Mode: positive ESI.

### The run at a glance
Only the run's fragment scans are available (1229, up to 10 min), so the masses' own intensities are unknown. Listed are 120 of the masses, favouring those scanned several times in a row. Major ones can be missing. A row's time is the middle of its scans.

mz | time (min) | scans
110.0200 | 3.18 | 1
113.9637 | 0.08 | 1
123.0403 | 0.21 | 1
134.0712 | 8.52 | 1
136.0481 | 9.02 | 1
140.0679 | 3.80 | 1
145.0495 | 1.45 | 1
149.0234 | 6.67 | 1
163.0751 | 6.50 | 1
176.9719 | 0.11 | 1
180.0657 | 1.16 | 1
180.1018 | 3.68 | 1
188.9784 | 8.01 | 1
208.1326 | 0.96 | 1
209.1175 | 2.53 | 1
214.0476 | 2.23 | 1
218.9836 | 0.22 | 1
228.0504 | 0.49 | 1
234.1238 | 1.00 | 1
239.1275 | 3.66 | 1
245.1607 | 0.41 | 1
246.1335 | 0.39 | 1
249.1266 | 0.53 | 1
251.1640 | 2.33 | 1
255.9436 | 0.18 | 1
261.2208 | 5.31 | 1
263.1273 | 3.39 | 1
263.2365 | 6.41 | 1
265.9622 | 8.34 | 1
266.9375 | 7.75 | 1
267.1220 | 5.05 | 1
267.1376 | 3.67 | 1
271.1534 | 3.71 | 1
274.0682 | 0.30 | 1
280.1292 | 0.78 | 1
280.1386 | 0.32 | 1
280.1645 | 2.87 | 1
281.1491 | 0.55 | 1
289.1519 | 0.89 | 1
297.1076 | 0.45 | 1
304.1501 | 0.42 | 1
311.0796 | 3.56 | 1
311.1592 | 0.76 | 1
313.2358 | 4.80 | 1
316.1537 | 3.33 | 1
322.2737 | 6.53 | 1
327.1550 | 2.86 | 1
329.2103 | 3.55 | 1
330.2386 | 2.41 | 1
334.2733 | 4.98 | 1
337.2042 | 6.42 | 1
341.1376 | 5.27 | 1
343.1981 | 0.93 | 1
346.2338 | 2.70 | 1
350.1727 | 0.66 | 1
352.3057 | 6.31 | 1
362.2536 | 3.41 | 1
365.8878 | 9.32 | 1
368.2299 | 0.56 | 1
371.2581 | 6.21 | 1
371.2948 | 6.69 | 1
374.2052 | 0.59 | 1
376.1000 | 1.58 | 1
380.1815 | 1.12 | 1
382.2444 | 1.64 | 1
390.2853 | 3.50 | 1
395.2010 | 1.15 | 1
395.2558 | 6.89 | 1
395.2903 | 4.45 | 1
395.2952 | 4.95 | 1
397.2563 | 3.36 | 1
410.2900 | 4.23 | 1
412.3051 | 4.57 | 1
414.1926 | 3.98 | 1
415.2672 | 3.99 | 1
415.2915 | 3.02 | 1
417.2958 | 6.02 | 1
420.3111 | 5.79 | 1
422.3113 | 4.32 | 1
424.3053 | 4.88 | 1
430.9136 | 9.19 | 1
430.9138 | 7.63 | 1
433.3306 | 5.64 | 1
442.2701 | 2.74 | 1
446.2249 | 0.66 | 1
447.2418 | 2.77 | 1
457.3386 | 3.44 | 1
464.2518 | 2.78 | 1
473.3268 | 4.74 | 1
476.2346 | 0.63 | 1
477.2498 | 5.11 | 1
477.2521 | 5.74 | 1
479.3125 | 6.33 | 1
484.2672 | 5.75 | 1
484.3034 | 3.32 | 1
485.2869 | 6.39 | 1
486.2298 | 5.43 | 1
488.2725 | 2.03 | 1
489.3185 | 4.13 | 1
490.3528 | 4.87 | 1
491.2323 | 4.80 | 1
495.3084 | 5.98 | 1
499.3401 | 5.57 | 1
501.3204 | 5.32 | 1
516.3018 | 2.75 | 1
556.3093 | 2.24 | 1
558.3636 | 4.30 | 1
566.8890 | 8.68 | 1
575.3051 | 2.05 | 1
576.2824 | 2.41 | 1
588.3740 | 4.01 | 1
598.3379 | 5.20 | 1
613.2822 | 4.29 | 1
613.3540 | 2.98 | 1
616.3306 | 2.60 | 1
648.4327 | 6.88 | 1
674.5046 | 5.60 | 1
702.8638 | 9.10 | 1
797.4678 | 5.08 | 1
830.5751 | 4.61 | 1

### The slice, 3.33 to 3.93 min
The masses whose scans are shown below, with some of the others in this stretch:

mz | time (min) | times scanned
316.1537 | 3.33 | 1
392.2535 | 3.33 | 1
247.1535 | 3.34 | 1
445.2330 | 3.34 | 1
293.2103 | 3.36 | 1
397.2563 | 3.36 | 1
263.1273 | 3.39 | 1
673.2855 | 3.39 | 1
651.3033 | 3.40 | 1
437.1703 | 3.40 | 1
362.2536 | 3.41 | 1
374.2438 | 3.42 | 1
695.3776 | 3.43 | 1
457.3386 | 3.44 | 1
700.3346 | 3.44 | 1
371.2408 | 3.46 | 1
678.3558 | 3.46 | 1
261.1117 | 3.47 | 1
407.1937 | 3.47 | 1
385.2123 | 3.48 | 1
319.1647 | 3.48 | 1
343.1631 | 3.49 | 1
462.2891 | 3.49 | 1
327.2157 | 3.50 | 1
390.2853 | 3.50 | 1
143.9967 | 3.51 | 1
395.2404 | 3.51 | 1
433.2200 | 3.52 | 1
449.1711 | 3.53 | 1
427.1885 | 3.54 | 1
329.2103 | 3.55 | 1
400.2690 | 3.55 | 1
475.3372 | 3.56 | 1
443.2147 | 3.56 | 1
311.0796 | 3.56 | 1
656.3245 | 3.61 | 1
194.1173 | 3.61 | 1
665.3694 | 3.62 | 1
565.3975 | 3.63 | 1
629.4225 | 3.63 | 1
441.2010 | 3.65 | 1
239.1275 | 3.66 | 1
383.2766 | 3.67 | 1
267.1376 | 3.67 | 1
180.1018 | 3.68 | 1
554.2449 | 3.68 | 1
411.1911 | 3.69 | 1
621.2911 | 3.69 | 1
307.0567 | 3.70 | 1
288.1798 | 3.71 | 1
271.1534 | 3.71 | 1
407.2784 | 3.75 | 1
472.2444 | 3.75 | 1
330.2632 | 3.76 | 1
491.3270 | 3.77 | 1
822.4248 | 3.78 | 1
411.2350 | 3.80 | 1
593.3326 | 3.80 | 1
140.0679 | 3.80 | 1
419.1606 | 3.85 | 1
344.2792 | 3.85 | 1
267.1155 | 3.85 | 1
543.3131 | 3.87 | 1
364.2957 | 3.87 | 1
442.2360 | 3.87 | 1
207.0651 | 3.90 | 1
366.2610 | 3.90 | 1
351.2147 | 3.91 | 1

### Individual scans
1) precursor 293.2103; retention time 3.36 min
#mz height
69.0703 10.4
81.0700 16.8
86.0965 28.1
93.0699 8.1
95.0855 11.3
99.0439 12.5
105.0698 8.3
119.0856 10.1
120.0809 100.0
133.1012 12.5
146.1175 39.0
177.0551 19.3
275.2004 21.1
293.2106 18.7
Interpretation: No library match. No formula scored well. Neutral losses: H2O to 275.2004. Fragments with one fitting formula: 133.1012 C10H13+, 119.0856 C9H11+, 105.0698 C8H9+, 95.0855 C7H11+, 93.0699 C7H9+, 86.0965 C5H12N+, 81.0700 C6H9+, 69.0703 C5H9+. Commonly read as 86.0965 (leucine or isoleucine immonium), though other structures fit.

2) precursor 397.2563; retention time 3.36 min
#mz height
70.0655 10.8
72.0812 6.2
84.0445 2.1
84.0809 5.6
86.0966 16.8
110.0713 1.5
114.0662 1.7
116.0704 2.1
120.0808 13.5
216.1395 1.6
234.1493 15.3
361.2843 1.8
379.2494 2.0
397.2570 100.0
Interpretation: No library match. Candidate ion formulas, none certain: C18H33N6O4+, score 0.56. The first would be C18H32N6O4 as [M+H]+. If C18H33N6O4+: assigned ions: 234.1493 C14H20NO2+, 216.1395 C14H18NO+, 120.0808 C8H10N+, 116.0704 C5H10NO2+, 114.0662 C4H8N3O+, 110.0713 C5H8N3+, 86.0966 C5H12N+, 84.0809 C5H10N+, 84.0445 C4H6NO+, 72.0812 C4H10N+, 70.0655 C4H8N+.

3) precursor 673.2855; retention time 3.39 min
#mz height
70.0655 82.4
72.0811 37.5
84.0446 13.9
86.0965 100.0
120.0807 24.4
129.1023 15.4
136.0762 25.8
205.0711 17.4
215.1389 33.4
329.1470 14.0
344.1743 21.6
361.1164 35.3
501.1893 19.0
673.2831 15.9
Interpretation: Ion formula probably C34H42N4NaO9+. A better scan would help confirm this.
Peak assignments: m/z 70.0655 C4H8N+; m/z 72.0811 C4H10N+; m/z 84.0446 C4H6NO+; m/z 86.0965 C5H12N+; m/z 120.0807 C8H10N+; m/z 129.1023 C6H13N2O+; m/z 136.0762 C8H10NO+; m/z 205.0711 C8H13O6+; m/z 215.1389 C10H19N2O3+; m/z 344.1743 C20H23N3NaO+; m/z 361.1164 C19H18N2NaO4+; m/z 673.2831 C34H42N4NaO9+ (precursor)

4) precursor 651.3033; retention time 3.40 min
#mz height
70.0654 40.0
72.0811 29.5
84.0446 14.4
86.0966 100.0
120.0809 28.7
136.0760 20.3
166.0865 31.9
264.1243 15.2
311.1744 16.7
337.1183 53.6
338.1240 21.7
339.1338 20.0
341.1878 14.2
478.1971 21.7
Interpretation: Likely formula C34H42N4O9 ([M+H]+, ion C34H43N4O9+).
Peak assignments: m/z 70.0654 C4H8N+; m/z 72.0811 C4H10N+; m/z 84.0446 C4H6NO+; m/z 86.0966 C5H12N+; m/z 120.0809 C8H10N+; m/z 136.0760 C8H10NO+; m/z 166.0865 C9H12NO2+; m/z 264.1243 C14H18NO4+; m/z 311.1744 C19H23N2O2+; m/z 337.1183 C19H17N2O4+; m/z 339.1338 C19H19N2O4+; m/z 341.1878 C20H25N2O3+; m/z 478.1971 C26H28N3O6+

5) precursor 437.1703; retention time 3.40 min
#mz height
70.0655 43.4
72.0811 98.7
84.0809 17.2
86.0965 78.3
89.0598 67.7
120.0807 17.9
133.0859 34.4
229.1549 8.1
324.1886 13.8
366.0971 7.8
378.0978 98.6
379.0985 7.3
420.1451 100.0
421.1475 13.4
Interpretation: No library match. Candidate ion formulas, none certain: C24H25N2O6+, score 0.58; C16H29N4O8S+, score 0.40. If C24H25N2O6+: fragments: 420.1451 C24H22NO6+, 378.0978 C21H16NO6+, 366.0971 C20H16NO6+, 120.0807 C8H10N+, 86.0965 C5H12N+, 84.0809 C5H10N+, 72.0811 C4H10N+, 70.0655 C4H8N+. Neutral losses: NH3 to 420.1451, C3H9N to 378.0978.

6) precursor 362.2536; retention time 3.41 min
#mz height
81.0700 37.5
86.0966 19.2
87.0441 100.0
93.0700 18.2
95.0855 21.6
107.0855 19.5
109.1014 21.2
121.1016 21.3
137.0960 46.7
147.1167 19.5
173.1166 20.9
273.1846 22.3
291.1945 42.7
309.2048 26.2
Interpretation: Likely formula C18H32O6 ([M+NH4]+, ion C18H36NO6+).
Peak assignments: m/z 81.0700 C6H9+; m/z 87.0441 C4H7O2+; m/z 93.0700 C7H9+; m/z 95.0855 C7H11+; m/z 107.0855 C8H11+; m/z 109.1014 C8H13+; m/z 121.1016 C9H13+; m/z 137.0960 C9H13O+; m/z 147.1167 C11H15+; m/z 173.1166 C9H17O3+; m/z 273.1846 C18H25O2+; m/z 291.1945 C18H27O3+; m/z 309.2048 C18H29O4+ loss of 2 H2O + NH3
Possible structures for C18H32O6 [M+NH4]+ (probability): delta14-10-PhytoF, CCC(O)C=CC1OC(C(O)CCCCCCCC(=O)O)CC1O: 13%; delta14-9-PhytoF, CCC(O)C=CC(O)C1CC(O)C(CCCCCCCC(=O)O)O1: 9%; delta10-13-PhytoF, CCC1OC(C(O)C=CC(O)CCCCCCCC(=O)O)CC1O: 4%; FA 18:2+4O, CCC(O)C1CC(O)C(C=CC(O)CCCCCCCC(=O)O)O1: 4%; none of these: 70%

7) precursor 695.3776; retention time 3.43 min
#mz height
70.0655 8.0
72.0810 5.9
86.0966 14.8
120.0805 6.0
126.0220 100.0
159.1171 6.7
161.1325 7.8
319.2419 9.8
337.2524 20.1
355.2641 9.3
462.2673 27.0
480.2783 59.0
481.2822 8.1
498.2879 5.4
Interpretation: Likely formula C32H55NO12S ([M+NH4]+, ion C32H59N2O12S+). Class: Steroids and steroid derivatives.
Peak assignments: m/z 70.0655 C4H8N+; m/z 72.0810 C4H10N+; m/z 86.0966 C5H12N+; m/z 120.0805 C8H10N+; m/z 126.0220 C2H8NO3S+; m/z 159.1171 C12H15+; m/z 161.1325 C12H17+; m/z 355.2641 C24H35O2+; m/z 480.2783 C22H42NO10+; m/z 498.2879 C26H44NO6S+

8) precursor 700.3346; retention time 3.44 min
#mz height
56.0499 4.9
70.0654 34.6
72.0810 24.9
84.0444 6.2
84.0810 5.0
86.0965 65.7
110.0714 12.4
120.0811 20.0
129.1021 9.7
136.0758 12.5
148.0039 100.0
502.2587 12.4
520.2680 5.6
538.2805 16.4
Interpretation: Appears at about the same time as scan 7, and the two masses fit one molecule, C32H55NO12S, as [M+NH4]+ there and [M+Na]+ here. That would make the ion C32H55NNaO12S+.
Peak assignments: m/z 56.0499 C3H6N+; m/z 70.0654 C4H8N+; m/z 72.0810 C4H10N+; m/z 84.0444 C4H6NO+; m/z 84.0810 C5H10N+; m/z 86.0965 C5H12N+; m/z 120.0811 C8H10N+; m/z 136.0758 C8H10NO+; m/z 538.2805 C26H45NNaO7S+

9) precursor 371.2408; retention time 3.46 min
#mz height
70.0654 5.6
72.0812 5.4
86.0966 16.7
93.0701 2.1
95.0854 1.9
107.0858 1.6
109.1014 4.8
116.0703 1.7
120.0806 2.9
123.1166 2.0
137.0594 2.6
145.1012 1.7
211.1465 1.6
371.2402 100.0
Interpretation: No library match. No formula scored well. Fragments with one fitting formula: 145.1012 C11H13+, 123.1166 C9H15+, 120.0806 C8H10N+, 116.0703 C5H10NO2+, 109.1014 C8H13+, 107.0858 C8H11+, 95.0854 C7H11+, 93.0701 C7H9+, 86.0966 C5H12N+, 72.0812 C4H10N+, 70.0654 C4H8N+. Commonly read as 120.0806 (phenylalanine immonium), 86.0966 (leucine or isoleucine immonium), 70.0654 (proline immonium), though other structures fit.

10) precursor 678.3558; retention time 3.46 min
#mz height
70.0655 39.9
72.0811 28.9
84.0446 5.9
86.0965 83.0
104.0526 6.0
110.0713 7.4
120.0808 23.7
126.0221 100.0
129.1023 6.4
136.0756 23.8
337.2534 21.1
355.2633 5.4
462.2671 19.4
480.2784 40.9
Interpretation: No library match. No formula scored well. Fragments with one fitting formula: 129.1023 C6H13N2O+, 120.0808 C8H10N+, 110.0713 C5H8N3+, 86.0965 C5H12N+, 84.0446 C4H6NO+, 72.0811 C4H10N+, 70.0655 C4H8N+. Commonly read as 120.0808 (phenylalanine immonium), 86.0965 (leucine or isoleucine immonium), 70.0655 (proline immonium), though other structures fit.

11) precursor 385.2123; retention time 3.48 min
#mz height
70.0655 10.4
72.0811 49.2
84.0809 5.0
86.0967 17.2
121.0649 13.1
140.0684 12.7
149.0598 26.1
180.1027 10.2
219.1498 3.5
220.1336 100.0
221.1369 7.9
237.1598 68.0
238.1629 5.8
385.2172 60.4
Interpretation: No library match. Candidate ion formulas, none certain: C22H29N2O4+, score 0.56. The first would be C22H28N2O4 as [M+H]+. If C22H29N2O4+: assigned product ions: 237.1598 C13H21N2O2+, 220.1336 C13H18NO2+, 180.1027 C10H14NO2+, 149.0598 C9H9O2+, 121.0649 C8H9O+, 86.0967 C5H12N+, 84.0809 C5H10N+, 72.0811 C4H10N+, 70.0655 C4H8N+.

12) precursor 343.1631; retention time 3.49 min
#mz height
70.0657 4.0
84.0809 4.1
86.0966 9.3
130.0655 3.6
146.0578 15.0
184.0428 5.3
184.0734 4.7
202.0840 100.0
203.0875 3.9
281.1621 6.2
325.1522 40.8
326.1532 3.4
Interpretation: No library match. Candidate ion formulas, none certain: C17H24N2NaO4+, score 0.09. Neutral losses: H2O to 325.1522. Fragments with one fitting formula: 86.0966 C5H12N+.

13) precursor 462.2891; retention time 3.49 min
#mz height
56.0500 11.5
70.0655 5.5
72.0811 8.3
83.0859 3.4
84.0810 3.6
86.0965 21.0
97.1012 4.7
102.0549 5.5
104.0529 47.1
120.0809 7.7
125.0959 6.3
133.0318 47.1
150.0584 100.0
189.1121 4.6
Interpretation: Ion formula probably C23H44NO6S+.
Peak assignments: m/z 56.0500 C3H6N+; m/z 70.0655 C4H8N+; m/z 72.0811 C4H10N+; m/z 86.0965 C5H12N+; m/z 97.1012 C7H13+; m/z 102.0549 C4H8NO2+; m/z 104.0529 C4H10NS+; m/z 120.0809 C8H10N+; m/z 125.0959 C8H13O+; m/z 133.0318 C5H9O2S+; m/z 150.0584 C5H12NO2S+; m/z 189.1121 C9H17O4+

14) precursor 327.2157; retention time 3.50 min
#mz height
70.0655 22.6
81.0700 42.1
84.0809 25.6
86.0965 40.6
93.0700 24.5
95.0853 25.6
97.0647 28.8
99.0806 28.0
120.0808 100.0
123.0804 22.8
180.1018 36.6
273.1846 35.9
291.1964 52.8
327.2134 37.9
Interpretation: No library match. No formula scored well. Neutral losses: 3 H2O to 273.1846. Fragments with one fitting formula: 123.0804 C8H11O+, 120.0808 C8H10N+, 99.0806 C6H11O+, 97.0647 C6H9O+, 95.0853 C7H11+, 93.0700 C7H9+, 86.0965 C5H12N+, 84.0809 C5H10N+, 81.0700 C6H9+, 70.0655 C4H8N+. Commonly read as 120.0808 (phenylalanine immonium), 86.0965 (leucine or isoleucine immonium), 84.0809 (lysine or pipecolate immonium), though other structures fit.

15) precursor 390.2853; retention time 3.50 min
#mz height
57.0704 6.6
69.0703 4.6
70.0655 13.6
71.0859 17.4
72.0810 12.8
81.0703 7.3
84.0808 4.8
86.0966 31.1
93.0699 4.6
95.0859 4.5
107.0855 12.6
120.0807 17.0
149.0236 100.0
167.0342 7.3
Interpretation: Ion formula probably C20H40NO6+. A better scan would help confirm this.
Peak assignments: m/z 57.0704 C4H9+; m/z 69.0703 C5H9+; m/z 71.0859 C5H11+; m/z 81.0703 C6H9+; m/z 93.0699 C7H9+; m/z 95.0859 C7H11+; m/z 107.0855 C8H11+; m/z 149.0236 C8H5O3+; m/z 167.0342 C8H7O4+

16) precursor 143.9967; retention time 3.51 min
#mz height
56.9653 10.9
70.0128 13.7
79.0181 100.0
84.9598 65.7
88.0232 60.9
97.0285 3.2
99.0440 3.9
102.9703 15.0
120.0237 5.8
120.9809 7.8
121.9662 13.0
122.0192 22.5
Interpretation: Likely inorganic or metal-containing ion. A better scan would help confirm this.

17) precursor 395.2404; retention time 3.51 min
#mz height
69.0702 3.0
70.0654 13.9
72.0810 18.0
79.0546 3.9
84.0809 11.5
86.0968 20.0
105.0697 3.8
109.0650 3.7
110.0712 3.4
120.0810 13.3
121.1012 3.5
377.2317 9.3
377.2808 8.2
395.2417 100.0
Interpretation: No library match. Candidate ion formulas, none certain: C18H31N6O4+, score 0.39; C17H35N2O8+, score 0.12. Fragments with one fitting formula: 121.1012 C9H13+, 120.0810 C8H10N+, 110.0712 C5H8N3+, 109.0650 C7H9O+, 105.0697 C8H9+, 86.0968 C5H12N+, 84.0809 C5H10N+, 79.0546 C6H7+, 72.0810 C4H10N+, 70.0654 C4H8N+, 69.0702 C5H9+. Commonly read as 120.0810 (phenylalanine immonium), 110.0712 (histidine immonium), 86.0968 (leucine or isoleucine immonium), though other structures fit.

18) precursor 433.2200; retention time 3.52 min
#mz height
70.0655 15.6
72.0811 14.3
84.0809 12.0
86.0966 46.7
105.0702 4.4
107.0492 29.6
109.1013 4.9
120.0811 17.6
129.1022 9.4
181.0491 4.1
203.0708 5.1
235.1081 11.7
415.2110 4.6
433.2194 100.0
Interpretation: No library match. Candidate ion formulas, none certain: C20H29N6O5+, score 0.20. Fragments with one fitting formula: 129.1022 C6H13N2O+, 120.0811 C8H10N+, 109.1013 C8H13+, 107.0492 C7H7O+, 105.0702 C8H9+, 86.0966 C5H12N+, 84.0809 C5H10N+, 72.0811 C4H10N+, 70.0655 C4H8N+. Commonly read as 120.0811 (phenylalanine immonium), 86.0966 (leucine or isoleucine immonium), 84.0809 (lysine or pipecolate immonium), though other structures fit.

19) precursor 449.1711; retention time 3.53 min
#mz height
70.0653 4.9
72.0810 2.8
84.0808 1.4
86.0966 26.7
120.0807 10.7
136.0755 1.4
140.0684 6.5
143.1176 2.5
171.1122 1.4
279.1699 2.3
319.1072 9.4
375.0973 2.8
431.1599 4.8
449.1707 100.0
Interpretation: Ion formula probably C20H30N2NaO6S+.
Peak assignments: m/z 70.0653 C4H8N+; m/z 72.0810 C4H10N+; m/z 84.0808 C5H10N+; m/z 86.0966 C5H12N+; m/z 120.0807 C8H10N+; m/z 136.0755 C8H10NO+; m/z 140.0684 C5H11NNaO2+; m/z 143.1176 C7H15N2O+; m/z 171.1122 C8H15N2O2+; m/z 279.1699 C15H23N2O3+; m/z 375.0973 C16H20N2NaO5S+ loss of C4H10O; m/z 431.1599 C20H28N2NaO5S+ loss of H2O; m/z 449.1707 C20H30N2NaO6S+ (precursor)
Possible structures for C20H30N2O6S [M+Na]+ (probability): CC(C)(CO)C(O)C(=O)NCCC(=O)NCCSC(=O)C(O)Cc1ccccc1 (in silico): 15%; none of these: 85%

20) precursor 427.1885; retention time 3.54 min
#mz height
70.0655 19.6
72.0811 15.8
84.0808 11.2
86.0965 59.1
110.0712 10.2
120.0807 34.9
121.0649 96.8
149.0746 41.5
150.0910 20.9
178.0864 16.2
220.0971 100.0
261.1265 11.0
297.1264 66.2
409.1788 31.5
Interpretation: Likely formula C20H30N2O6S ([M+H]+, ion C20H31N2O6S+). A better scan would help confirm this.
Peak assignments: m/z 70.0655 C4H8N+; m/z 72.0811 C4H10N+; m/z 84.0808 C5H10N+; m/z 86.0965 C5H12N+; m/z 120.0807 C8H10N+; m/z 121.0649 C8H9O+; m/z 149.0746 C5H13N2OS+; m/z 150.0910 C9H12NO+; m/z 178.0864 C10H12NO2+; m/z 220.0971 C12H14NO3+; m/z 297.1264 C14H21N2O3S+; m/z 409.1788 C20H29N2O5S+ loss of H2O

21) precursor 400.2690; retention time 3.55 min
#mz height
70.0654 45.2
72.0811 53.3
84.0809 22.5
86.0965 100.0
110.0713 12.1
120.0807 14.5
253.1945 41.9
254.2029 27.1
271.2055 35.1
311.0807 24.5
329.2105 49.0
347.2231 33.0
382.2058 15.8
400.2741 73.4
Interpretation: Ion formula probably C21H38NO6+. This ion alone may not settle the call.
Peak assignments: m/z 70.0654 C4H8N+; m/z 72.0811 C4H10N+; m/z 84.0809 C5H10N+; m/z 86.0965 C5H12N+; m/z 120.0807 C8H10N+; m/z 253.1945 C19H25+; m/z 254.2029 C19H26+•; m/z 271.2055 C19H27O+; m/z 329.2105 C21H29O3+; m/z 347.2231 C21H31O4+ loss of 2 H2O + NH3; m/z 400.2741 C21H38NO6+ (precursor)

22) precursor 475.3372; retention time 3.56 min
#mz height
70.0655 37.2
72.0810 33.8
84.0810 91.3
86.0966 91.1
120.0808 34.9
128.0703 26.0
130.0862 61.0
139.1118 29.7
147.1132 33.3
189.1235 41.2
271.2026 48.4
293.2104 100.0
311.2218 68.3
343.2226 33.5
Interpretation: Ion formula probably C24H47N2O7+.
Peak assignments: m/z 70.0655 C4H8N+; m/z 72.0810 C4H10N+; m/z 84.0810 C5H10N+; m/z 86.0966 C5H12N+; m/z 120.0808 C8H10N+; m/z 128.0703 C6H10NO2+; m/z 130.0862 C6H12NO2+; m/z 139.1118 C9H15O+; m/z 147.1132 C6H15N2O2+; m/z 189.1235 C8H17N2O3+; m/z 271.2026 C14H27N2O3+; m/z 311.2218 C18H31O4+; m/z 343.2226 C17H31N2O5+

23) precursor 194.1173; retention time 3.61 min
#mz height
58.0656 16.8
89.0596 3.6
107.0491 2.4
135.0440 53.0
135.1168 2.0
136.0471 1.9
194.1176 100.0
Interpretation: Tentatively (4-carboxyphenyl)methyl-trimethylazanium, C[N+](C)(C)Cc1ccc(C(=O)O)cc1 (C11H16NO2, [M]+).
Peak assignments: m/z 58.0656 C3H8N+; m/z 107.0491 C7H7O+ loss of C4H9NO; m/z 135.0440 C8H7O2+ loss of C3H9N; m/z 194.1176 C11H16NO2+ (precursor)
Possible structures for C11H16NO2 [M]+ (probability): (4-carboxyphenyl)methyl-trimethylazanium, C[N+](C)(C)Cc1ccc(C(=O)O)cc1: 57%; (3-carboxyphenyl)methyl-trimethylazanium, C[N+](C)(C)Cc1cccc(C(=O)O)c1: 6%; none of these: 37%

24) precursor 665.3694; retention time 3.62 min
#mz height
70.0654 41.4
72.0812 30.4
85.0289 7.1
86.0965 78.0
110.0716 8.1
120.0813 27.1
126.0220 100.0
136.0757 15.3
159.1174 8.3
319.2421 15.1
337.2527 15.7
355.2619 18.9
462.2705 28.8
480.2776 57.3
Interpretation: Likely formula C31H53NO11S ([M+NH4]+, ion C31H57N2O11S+). A better scan would help confirm this.
Peak assignments: m/z 70.0654 C4H8N+; m/z 72.0812 C4H10N+; m/z 85.0289 C4H5O2+; m/z 86.0965 C5H12N+; m/z 120.0813 C8H10N+; m/z 126.0220 C2H8NO3S+; m/z 136.0757 C8H10NO+; m/z 159.1174 C12H15+; m/z 355.2619 C24H35O2+; m/z 462.2705 C22H40NO9+

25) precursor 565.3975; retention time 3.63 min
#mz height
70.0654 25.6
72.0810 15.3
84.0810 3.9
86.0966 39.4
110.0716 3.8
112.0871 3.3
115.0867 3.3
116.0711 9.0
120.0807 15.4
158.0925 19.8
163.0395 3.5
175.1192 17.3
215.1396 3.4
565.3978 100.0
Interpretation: Tentatively Arg-CA, CC(CCC(=O)NC(CCCNC(=N)N)C(=O)O)C1CCC2C3C(O)CC4CC(O)CCC4(C)C3CC(O)C12C or a related isomer (C30H52N4O6, [M+H]+).
Peak assignments: m/z 70.0654 C4H8N+; m/z 72.0810 C4H10N+; m/z 84.0810 C5H10N+; m/z 86.0966 C5H12N+; m/z 110.0716 C5H8N3+; m/z 112.0871 C5H10N3+; m/z 115.0867 C5H11N2O+; m/z 116.0711 C5H10NO2+; m/z 120.0807 C8H10N+; m/z 158.0925 C6H12N3O2+; m/z 163.0395 C9H7O3+; m/z 175.1192 C6H15N4O2+; m/z 215.1396 C10H19N2O3+; m/z 565.3978 C30H53N4O6+ (precursor)

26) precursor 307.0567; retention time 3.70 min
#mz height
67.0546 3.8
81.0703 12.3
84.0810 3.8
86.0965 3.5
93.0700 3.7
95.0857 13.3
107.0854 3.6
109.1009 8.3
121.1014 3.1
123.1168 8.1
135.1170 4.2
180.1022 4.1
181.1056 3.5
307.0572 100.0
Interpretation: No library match. Candidate ion formulas, none certain: C14H15N2O2S2+, score 0.71. The first would be C14H14N2O2S2 as [M+H]+. If C14H15N2O2S2+: fragments: 107.0854 C8H11+, 95.0857 C7H11+, 93.0700 C7H9+, 84.0810 C5H10N+, 81.0703 C6H9+, 67.0546 C5H7+.

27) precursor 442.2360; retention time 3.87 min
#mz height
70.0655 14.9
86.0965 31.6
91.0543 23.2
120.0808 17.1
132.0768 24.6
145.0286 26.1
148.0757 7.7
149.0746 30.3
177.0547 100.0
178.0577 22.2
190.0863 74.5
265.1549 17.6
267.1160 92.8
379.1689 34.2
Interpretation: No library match. Candidate ion formulas, none certain: C21H36N3O5S+, score 0.21. Fragments with one fitting formula: 120.0808 C8H10N+, 91.0543 C7H7+, 86.0965 C5H12N+, 70.0655 C4H8N+. Commonly read as 120.0808 (phenylalanine immonium), 91.0543 (benzyl or tropylium), 86.0965 (leucine or isoleucine immonium), though other structures fit.

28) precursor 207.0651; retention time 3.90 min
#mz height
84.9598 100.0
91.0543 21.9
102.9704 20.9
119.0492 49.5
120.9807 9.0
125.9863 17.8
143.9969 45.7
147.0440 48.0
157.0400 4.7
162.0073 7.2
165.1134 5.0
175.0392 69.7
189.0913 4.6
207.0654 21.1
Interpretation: Ion formula C11H11O4+; adduct and structure open.
Peak assignments: m/z 91.0543 C7H7+; m/z 119.0492 C8H7O+ loss of C3H4O3; m/z 147.0440 C9H7O2+ loss of C2H4O2; m/z 175.0392 C10H7O3+ loss of CH4O; m/z 207.0654 C11H11O4+ (precursor)

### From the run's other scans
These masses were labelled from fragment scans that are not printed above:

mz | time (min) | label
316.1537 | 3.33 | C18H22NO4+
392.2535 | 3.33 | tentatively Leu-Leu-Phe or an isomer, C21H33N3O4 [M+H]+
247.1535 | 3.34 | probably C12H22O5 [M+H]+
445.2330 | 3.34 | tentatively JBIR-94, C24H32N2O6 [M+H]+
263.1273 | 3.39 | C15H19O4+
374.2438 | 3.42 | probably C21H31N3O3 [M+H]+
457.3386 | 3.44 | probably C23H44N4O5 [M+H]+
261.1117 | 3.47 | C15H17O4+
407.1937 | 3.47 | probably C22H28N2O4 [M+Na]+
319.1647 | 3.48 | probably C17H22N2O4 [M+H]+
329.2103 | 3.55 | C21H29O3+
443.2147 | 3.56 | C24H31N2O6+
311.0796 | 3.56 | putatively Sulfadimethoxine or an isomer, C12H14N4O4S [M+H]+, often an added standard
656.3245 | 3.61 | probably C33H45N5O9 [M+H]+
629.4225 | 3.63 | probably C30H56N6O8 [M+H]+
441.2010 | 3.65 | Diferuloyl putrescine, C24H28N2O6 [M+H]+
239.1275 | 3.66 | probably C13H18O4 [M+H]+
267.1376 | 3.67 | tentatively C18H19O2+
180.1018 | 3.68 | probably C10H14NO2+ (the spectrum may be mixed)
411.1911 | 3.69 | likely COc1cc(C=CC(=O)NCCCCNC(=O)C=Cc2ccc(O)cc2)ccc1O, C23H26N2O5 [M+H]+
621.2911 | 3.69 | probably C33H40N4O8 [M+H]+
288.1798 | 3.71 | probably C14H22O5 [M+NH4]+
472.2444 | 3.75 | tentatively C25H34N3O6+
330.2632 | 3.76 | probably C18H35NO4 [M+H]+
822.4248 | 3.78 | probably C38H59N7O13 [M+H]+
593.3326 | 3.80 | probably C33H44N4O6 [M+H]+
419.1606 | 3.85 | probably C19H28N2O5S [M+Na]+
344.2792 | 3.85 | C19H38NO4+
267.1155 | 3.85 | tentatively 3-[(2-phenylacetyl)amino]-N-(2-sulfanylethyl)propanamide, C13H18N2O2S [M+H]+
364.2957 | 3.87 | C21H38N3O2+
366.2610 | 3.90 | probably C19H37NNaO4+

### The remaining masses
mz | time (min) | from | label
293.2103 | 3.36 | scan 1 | unassigned
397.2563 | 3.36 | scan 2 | unassigned
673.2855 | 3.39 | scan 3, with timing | probably [M+Na]+ of the molecule that gives 651.3033 (C34H42N4O9)
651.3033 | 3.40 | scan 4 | probably C34H42N4O9 [M+H]+
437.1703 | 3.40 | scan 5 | unassigned
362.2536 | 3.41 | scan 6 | probably C18H32O6 [M+NH4]+
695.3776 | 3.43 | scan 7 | probably C32H55NO12S [M+NH4]+
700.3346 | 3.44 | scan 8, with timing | probably [M+Na]+ of the molecule that gives 695.3776 (C32H55NO12S)
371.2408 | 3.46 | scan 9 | unassigned
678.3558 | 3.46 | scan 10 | unassigned
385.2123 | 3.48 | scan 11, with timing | probably [M+H]+ of the molecule that gives 407.1937 (C22H28N2O4)
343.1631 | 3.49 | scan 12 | unassigned
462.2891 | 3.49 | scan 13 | tentatively C23H44NO6S+
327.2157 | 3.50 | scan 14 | unassigned
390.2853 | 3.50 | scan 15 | tentatively C20H40NO6+
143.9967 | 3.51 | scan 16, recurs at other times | probably an inorganic or metal-containing ion (perhaps background, or a peak's tail)
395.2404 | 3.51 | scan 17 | unassigned
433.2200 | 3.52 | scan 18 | unassigned
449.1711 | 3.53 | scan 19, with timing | probably [M+Na]+ of the molecule that gives 427.1885 (C20H30N2O6S)
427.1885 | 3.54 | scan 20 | probably C20H30N2O6S [M+H]+
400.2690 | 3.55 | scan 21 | tentatively C21H38NO6+
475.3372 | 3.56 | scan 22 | tentatively C24H47N2O7+
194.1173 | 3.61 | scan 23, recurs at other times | tentatively (4-carboxyphenyl)methyl-trimethylazanium, C11H16NO2 [M]+, usually a lab contaminant (perhaps background, or a peak's tail)
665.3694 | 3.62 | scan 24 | probably C31H53NO11S [M+NH4]+
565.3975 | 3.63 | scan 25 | tentatively Arg-CA or an isomer, C30H52N4O6 [M+H]+
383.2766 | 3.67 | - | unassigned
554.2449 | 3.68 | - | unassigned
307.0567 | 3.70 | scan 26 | unassigned
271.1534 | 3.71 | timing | probably [M+H]+ of the molecule that gives 288.1798 (C14H22O5)
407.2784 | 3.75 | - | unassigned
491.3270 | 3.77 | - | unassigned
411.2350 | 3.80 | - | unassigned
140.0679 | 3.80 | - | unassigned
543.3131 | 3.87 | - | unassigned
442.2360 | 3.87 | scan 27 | unassigned
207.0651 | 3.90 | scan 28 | C11H11O4+
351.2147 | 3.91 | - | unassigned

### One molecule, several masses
- At 3.40 min, 2 masses probably come from one molecule, C34H42N4O9: 651.3033 [M+H]+ and 673.2855 [M+Na]+.
- At 3.43 min, 2 masses probably come from one molecule, C32H55NO12S: 695.3776 [M+NH4]+ and 700.3346 [M+Na]+.
- At 3.47 min, 2 masses probably come from one molecule, C22H28N2O4: 407.1937 [M+Na]+ and 385.2123 [M+H]+.
- At 3.54 min, 2 masses probably come from one molecule, C20H30N2O6S: 427.1885 [M+H]+ and 449.1711 [M+Na]+.
- At 3.71 min, 2 masses probably come from one molecule, C14H22O5: 288.1798 [M+NH4]+ and 271.1534 [M+H]+.